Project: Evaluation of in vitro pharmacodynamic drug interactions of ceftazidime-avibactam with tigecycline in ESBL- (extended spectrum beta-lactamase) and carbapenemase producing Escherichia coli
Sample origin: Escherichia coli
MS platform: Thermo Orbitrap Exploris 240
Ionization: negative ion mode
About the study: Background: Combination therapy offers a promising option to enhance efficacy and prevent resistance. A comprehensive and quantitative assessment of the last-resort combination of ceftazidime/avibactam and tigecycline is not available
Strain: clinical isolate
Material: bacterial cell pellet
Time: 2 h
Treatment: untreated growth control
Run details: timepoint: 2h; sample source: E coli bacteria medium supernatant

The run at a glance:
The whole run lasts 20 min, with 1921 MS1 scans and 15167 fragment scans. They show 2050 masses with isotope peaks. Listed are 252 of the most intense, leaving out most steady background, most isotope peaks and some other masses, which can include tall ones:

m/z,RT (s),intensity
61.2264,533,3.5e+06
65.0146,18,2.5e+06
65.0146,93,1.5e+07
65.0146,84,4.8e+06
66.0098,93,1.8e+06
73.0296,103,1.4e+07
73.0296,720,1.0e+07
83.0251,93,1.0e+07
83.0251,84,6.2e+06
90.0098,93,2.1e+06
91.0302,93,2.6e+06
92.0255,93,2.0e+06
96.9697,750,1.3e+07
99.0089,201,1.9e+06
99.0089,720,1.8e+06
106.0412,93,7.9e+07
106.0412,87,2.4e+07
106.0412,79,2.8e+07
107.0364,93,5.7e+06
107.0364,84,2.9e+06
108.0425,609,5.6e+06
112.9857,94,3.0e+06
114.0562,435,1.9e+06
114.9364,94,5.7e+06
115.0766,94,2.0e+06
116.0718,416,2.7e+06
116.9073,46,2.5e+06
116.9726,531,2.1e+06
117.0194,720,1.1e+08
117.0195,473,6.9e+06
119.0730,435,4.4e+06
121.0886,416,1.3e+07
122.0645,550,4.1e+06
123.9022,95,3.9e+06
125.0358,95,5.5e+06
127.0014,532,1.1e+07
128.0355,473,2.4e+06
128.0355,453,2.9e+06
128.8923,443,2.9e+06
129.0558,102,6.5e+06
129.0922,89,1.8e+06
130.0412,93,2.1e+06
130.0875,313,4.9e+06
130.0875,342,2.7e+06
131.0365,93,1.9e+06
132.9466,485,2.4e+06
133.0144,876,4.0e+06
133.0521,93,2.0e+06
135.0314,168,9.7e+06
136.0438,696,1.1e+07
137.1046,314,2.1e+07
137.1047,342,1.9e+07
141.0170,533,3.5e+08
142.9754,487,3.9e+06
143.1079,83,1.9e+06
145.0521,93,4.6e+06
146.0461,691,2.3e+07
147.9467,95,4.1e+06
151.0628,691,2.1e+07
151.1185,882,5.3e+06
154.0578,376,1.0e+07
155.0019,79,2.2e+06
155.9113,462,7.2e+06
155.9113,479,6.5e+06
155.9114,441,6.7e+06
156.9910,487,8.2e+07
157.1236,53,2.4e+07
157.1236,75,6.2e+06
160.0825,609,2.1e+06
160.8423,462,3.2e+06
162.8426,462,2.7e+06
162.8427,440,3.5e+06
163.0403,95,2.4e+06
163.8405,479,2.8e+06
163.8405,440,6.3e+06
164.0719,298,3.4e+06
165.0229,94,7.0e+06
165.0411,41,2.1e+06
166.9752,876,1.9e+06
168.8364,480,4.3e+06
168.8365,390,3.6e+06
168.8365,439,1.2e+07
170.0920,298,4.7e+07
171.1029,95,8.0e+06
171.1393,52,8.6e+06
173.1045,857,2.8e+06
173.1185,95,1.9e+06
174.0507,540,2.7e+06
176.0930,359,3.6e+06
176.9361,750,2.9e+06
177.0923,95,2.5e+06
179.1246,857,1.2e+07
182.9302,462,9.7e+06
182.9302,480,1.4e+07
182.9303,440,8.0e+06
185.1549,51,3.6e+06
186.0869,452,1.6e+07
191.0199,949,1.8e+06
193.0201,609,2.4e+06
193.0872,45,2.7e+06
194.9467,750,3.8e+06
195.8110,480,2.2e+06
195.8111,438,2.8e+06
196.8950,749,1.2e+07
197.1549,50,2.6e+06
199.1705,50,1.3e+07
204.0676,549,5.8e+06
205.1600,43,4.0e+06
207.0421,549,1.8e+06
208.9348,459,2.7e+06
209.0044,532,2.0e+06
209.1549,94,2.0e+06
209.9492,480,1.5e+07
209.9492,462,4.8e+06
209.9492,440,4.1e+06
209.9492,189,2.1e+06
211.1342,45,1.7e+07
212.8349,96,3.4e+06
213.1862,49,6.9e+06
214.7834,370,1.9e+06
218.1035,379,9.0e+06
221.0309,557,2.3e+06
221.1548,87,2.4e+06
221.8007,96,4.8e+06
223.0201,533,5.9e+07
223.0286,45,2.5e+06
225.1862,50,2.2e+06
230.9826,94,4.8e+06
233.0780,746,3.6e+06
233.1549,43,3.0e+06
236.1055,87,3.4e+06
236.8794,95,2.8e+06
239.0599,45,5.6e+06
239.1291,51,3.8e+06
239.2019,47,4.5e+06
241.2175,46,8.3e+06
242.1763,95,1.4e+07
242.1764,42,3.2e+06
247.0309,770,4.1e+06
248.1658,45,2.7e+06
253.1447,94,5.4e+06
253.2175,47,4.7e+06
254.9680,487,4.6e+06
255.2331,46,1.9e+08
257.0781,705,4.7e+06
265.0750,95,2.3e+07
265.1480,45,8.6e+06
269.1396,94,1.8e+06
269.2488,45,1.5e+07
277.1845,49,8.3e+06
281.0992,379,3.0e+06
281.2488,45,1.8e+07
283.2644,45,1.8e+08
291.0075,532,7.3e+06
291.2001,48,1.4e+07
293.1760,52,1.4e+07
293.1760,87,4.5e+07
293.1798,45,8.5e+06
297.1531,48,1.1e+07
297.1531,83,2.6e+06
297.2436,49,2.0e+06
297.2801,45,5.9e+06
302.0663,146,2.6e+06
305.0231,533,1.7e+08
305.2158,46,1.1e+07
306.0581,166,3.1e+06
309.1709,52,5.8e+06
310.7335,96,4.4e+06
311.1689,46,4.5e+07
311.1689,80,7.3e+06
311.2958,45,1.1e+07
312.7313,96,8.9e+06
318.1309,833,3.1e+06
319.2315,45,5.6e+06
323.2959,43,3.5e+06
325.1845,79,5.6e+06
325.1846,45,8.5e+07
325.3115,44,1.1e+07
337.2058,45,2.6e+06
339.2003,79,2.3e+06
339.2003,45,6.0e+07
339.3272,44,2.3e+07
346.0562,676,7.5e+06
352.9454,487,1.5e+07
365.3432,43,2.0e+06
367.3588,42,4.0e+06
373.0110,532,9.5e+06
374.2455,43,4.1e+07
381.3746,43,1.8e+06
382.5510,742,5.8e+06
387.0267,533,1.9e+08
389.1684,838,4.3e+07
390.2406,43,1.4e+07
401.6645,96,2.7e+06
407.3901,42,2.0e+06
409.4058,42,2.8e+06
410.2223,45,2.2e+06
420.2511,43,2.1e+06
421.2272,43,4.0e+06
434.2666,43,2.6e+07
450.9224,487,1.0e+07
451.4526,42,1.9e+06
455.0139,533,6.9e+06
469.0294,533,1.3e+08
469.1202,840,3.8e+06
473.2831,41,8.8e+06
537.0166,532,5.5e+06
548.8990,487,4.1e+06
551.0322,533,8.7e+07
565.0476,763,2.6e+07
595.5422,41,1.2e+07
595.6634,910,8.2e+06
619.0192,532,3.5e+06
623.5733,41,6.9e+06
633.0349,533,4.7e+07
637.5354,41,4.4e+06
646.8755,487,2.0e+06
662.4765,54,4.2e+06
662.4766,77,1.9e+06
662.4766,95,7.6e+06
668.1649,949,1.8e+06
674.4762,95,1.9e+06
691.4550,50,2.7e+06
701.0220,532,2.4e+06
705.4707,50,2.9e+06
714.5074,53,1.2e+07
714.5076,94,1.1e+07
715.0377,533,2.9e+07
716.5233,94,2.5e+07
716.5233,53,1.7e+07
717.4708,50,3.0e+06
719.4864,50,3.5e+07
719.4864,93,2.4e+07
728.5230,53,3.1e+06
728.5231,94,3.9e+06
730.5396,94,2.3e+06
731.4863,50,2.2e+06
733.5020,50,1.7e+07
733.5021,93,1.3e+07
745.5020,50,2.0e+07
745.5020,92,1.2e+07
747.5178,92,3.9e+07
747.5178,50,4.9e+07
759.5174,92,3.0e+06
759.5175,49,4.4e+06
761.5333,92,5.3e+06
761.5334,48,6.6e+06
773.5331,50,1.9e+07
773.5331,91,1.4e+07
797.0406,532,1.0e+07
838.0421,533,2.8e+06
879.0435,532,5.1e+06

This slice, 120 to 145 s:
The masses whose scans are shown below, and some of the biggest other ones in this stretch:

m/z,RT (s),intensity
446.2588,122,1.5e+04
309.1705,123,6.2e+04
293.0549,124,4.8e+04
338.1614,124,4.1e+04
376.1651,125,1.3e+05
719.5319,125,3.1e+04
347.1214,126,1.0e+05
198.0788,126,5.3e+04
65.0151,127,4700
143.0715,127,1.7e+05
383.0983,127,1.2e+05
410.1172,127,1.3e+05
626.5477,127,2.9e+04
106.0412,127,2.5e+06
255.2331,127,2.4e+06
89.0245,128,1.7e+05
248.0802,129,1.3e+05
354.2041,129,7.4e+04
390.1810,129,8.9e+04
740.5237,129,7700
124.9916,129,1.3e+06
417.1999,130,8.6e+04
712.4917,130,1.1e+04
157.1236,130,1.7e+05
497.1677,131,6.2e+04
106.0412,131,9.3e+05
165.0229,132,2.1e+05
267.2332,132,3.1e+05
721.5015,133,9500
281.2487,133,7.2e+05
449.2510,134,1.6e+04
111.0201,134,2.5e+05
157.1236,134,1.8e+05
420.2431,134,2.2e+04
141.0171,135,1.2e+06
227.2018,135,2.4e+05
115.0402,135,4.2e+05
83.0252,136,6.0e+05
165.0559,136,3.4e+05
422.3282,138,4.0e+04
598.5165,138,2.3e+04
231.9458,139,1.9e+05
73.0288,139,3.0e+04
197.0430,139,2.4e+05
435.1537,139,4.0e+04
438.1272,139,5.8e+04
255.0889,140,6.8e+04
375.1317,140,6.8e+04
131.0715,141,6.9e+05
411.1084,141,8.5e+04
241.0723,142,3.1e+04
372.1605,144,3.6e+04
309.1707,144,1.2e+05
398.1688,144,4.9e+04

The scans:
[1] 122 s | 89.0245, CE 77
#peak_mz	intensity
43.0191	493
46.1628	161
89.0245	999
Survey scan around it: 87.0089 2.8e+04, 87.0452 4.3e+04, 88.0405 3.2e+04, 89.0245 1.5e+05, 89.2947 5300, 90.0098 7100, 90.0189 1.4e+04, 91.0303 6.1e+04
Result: Ion formula C3H5O3-; adduct and structure open. This scan alone may not settle the call.
Peaks: 43.0191 = C2H3O- loss of CH2O2 | 89.0245 = precursor

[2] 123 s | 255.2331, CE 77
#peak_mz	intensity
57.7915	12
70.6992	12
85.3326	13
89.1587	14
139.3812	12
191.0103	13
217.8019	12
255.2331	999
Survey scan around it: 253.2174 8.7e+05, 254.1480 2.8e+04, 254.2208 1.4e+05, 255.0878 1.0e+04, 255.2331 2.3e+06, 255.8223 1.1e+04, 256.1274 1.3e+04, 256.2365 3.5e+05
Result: Ion formula C16H31O2-; adduct and structure open. This scan alone may not settle the call.

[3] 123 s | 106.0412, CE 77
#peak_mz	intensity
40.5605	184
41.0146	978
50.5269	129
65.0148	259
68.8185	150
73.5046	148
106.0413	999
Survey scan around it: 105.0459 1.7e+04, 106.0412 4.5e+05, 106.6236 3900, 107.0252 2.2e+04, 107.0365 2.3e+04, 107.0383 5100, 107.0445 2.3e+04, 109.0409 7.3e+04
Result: C5H4N3-; most likely C5H5N3 as [M-H]-. No structure assigned.
Peaks: 65.0148 = C3HN2- loss of C2H3N | 106.0413 = precursor
Structure candidates for C5H5N3 [M-H]-, most likely first: 5-ethynyl-1H-imidazol-2-amine, C#Cc1cnc(N)[nH]1 (11%) | CC(CC#N)=NC#N (in silico) (4%) | something else (85%)

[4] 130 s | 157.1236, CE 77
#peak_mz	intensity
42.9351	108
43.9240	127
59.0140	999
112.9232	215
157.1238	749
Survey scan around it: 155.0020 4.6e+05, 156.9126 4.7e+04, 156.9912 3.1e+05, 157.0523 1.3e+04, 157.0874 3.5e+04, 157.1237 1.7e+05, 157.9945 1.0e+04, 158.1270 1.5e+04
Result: C9H17O2-; most likely C9H18O2 as [M-H]-. No structure assigned. The spectrum may be mixed.
Peaks: 59.0140 = C2H3O2- loss of C7H14 | 157.1238 = precursor

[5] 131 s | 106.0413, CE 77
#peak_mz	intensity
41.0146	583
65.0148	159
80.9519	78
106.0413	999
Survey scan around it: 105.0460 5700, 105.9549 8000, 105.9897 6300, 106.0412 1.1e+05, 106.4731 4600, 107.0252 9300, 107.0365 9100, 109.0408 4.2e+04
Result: C5H4N3-; most likely C5H5N3 as [M-H]-. No structure assigned.
Peaks: 65.0148 = C3HN2- loss of C2H3N | 106.0413 = precursor

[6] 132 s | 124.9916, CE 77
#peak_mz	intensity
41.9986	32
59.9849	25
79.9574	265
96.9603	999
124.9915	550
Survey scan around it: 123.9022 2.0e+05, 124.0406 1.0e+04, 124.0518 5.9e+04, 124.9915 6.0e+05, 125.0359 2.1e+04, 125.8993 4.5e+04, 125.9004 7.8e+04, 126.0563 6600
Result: Likely Ethyl sulfate, CCOS(=O)(=O)O (C2H6O4S, [M-H]-). Likely class: Organic sulfuric acids and derivatives.
Peaks: 96.9603 = HO4S- hydrogen sulfate | 124.9915 = precursor
Structure candidates for C2H6O4S [M-H]-, most likely first: Ethyl sulfate, CCOS(=O)(=O)O (80%) | something else (20%)

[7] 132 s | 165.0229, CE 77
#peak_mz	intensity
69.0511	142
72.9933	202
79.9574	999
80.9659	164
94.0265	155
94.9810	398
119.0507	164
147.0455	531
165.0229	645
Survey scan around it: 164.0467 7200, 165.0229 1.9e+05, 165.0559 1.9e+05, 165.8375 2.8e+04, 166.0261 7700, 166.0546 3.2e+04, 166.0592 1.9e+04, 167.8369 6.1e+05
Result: Ion formula C5H9O4S-; adduct and structure open.
Peaks: 72.9933 = C2HO3- loss of C3H8OS | 80.9659 = HO3S- loss of C5H8O | 94.9810 = CH3O3S- loss of C4H6O | 165.0229 = precursor

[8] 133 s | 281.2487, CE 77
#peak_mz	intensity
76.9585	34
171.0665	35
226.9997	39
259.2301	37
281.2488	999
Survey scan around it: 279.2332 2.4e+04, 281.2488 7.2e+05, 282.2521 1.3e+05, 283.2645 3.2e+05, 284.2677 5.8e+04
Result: Ion formula C18H33O2-; adduct and structure open. May be an in-source fragment.

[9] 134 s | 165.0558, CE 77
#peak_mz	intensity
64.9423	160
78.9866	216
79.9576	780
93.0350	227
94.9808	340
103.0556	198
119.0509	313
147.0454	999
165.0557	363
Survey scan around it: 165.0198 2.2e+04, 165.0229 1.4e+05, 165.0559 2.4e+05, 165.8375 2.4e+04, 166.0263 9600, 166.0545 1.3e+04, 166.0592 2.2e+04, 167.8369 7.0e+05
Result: Ion formula C9H9O3-; adduct and structure open.
Peaks: 93.0350 = C6H5O- loss of C3H4O2 | 103.0556 = C8H7- loss of CH2O3 | 119.0509 = C8H7O- loss of CH2O2 | 147.0454 = C9H7O2- loss of H2O | 165.0557 = precursor

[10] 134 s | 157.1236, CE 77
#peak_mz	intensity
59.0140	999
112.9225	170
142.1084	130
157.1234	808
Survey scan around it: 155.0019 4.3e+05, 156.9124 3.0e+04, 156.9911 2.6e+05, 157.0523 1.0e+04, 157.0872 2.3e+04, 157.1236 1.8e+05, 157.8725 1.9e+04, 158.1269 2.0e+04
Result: C9H17O2-; most likely C9H18O2 as [M-H]-. No structure assigned. The spectrum may be mixed.
Peaks: 59.0140 = C2H3O2- loss of C7H14 | 157.1234 = precursor
Structure candidates for C9H18O2 [M-H]-, most likely first: Heptyl acetate, CCCCCCCOC(C)=O (31%) | something else (69%)

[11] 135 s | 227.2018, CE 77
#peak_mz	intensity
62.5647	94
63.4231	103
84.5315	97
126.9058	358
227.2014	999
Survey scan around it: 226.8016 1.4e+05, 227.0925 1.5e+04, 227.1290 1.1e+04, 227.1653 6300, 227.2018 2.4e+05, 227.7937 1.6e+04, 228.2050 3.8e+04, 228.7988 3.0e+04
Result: Ion formula C14H27O2-; adduct and structure open. This scan alone may not settle the call.

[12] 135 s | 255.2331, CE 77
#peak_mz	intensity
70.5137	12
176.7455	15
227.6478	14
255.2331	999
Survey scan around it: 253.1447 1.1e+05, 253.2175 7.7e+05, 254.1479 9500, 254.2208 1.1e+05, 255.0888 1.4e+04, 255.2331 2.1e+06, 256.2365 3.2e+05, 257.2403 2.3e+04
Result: Ion formula C16H31O2-; adduct and structure open. This scan alone may not settle the call.

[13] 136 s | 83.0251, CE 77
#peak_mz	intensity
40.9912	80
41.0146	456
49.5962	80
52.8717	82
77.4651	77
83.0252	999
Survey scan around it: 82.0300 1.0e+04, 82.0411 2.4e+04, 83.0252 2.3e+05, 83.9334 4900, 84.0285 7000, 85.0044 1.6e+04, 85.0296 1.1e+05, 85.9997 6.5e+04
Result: Ion formula C3H3N2O-; adduct and structure open.

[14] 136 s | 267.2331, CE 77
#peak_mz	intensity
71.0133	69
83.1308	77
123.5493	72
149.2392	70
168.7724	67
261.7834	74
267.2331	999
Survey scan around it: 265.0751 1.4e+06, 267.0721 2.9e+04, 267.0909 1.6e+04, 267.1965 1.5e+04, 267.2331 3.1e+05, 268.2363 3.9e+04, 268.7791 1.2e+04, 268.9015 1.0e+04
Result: Ion formula C17H31O2-; adduct and structure open. This scan alone may not settle the call.

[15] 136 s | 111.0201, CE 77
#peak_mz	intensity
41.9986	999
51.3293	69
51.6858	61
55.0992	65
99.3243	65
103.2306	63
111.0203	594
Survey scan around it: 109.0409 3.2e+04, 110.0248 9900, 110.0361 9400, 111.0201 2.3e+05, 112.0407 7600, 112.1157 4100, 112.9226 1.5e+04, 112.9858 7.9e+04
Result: Ion formula C4H3N2O2-; adduct and structure open. This scan alone may not settle the call.
Peaks: 41.9986 = CNO- loss of C3H3NO | 111.0203 = precursor

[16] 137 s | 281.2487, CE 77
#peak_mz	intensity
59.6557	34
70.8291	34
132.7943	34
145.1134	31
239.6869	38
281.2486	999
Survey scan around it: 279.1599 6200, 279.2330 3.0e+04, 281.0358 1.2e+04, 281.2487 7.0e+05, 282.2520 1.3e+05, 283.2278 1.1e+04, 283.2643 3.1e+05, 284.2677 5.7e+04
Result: Ion formula C18H33O2-; adduct and structure open. This scan alone may not settle the call.

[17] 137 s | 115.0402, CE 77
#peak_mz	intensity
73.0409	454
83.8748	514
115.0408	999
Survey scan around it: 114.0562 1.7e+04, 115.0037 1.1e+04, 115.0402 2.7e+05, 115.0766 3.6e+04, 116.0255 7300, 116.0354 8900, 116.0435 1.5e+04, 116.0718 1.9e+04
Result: Ion formula C5H7O3-; adduct and structure open. This scan alone may not settle the call.

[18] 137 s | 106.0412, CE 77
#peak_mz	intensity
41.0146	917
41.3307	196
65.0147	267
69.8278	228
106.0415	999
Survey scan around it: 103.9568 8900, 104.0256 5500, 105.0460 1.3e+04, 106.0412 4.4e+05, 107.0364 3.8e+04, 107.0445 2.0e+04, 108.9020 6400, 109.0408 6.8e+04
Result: Ion formula C5H4N3-; adduct and structure open. May be an in-source fragment.
Peaks: 65.0147 = C3HN2- loss of C2H3N | 106.0415 = precursor

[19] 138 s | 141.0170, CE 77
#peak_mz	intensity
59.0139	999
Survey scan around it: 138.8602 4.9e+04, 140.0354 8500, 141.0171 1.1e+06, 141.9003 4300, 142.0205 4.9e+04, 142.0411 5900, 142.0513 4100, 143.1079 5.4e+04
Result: Ion formula C4H6NaO4-; adduct and structure open. Another ion of the same compound would help confirm this.
Peaks: 59.0139 = C2H3O2- loss of C2H3NaO2

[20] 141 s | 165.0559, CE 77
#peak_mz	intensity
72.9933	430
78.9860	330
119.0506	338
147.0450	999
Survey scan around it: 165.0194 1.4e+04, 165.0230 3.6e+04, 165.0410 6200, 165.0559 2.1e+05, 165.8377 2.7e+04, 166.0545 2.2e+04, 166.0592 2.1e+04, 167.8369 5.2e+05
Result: Ion formula C9H9O3-; adduct and structure open. Likely class: Phenylpropanoic acids.
Peaks: 72.9933 = C2HO3- loss of C7H8 | 119.0506 = C8H7O- loss of CH2O2 | 147.0450 = C9H7O2- loss of H2O

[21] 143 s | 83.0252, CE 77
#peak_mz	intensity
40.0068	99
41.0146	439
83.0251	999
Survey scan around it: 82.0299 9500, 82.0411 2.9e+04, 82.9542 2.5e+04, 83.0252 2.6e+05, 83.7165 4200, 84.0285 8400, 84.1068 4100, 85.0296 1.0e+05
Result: C3H3N2O-; most likely C3H4N2O as [M-H]-. No structure assigned.
Structure candidates for C3H4N2O [M-H]-, most likely first: N-cyanoacetamide, CC(=O)NC#N (45%) | something else (55%)

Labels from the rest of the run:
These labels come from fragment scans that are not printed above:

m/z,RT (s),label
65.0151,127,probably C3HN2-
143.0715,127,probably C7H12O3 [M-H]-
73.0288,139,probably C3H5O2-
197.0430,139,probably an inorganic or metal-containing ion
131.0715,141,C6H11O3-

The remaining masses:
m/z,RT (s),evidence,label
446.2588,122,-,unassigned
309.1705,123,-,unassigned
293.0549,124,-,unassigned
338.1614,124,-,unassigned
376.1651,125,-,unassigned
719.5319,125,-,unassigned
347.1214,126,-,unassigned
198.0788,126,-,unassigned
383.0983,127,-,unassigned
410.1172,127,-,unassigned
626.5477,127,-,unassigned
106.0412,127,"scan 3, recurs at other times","probably C5H5N3 [M-H]- (perhaps background, or a peak's tail)"
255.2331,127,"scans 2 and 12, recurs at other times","probably C16H31O2- (perhaps background, or a peak's tail)"
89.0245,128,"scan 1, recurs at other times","probably C3H5O3- (perhaps background, or a peak's tail)"
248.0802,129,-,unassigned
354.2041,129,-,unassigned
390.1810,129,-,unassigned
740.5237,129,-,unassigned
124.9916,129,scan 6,"likely Ethyl sulfate, C2H6O4S [M-H]-"
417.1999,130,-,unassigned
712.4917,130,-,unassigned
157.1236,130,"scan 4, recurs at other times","probably C9H18O2 [M-H]- (the spectrum may be mixed) (perhaps background, or a peak's tail)"
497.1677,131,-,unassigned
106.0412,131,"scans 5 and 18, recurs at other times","probably C5H5N3 [M-H]- (perhaps background, or a peak's tail)"
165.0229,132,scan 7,C5H9O4S-
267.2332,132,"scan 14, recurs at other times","probably C17H31O2- (perhaps background, or a peak's tail)"
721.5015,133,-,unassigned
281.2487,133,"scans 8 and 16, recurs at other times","probably C18H33O2- (perhaps background, or a peak's tail)"
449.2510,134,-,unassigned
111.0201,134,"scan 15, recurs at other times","probably C4H3N2O2- (perhaps background, or a peak's tail)"
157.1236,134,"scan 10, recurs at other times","probably C9H18O2 [M-H]- (the spectrum may be mixed) (perhaps background, or a peak's tail)"
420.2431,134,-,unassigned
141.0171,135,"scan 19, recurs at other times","probably C4H6NaO4- (perhaps background, or a peak's tail)"
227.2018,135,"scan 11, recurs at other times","probably C14H27O2- (perhaps background, or a peak's tail)"
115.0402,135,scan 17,probably C5H7O3-
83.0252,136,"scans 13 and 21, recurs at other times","probably C3H4N2O [M-H]- (perhaps background, or a peak's tail)"
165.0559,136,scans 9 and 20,C9H9O3-
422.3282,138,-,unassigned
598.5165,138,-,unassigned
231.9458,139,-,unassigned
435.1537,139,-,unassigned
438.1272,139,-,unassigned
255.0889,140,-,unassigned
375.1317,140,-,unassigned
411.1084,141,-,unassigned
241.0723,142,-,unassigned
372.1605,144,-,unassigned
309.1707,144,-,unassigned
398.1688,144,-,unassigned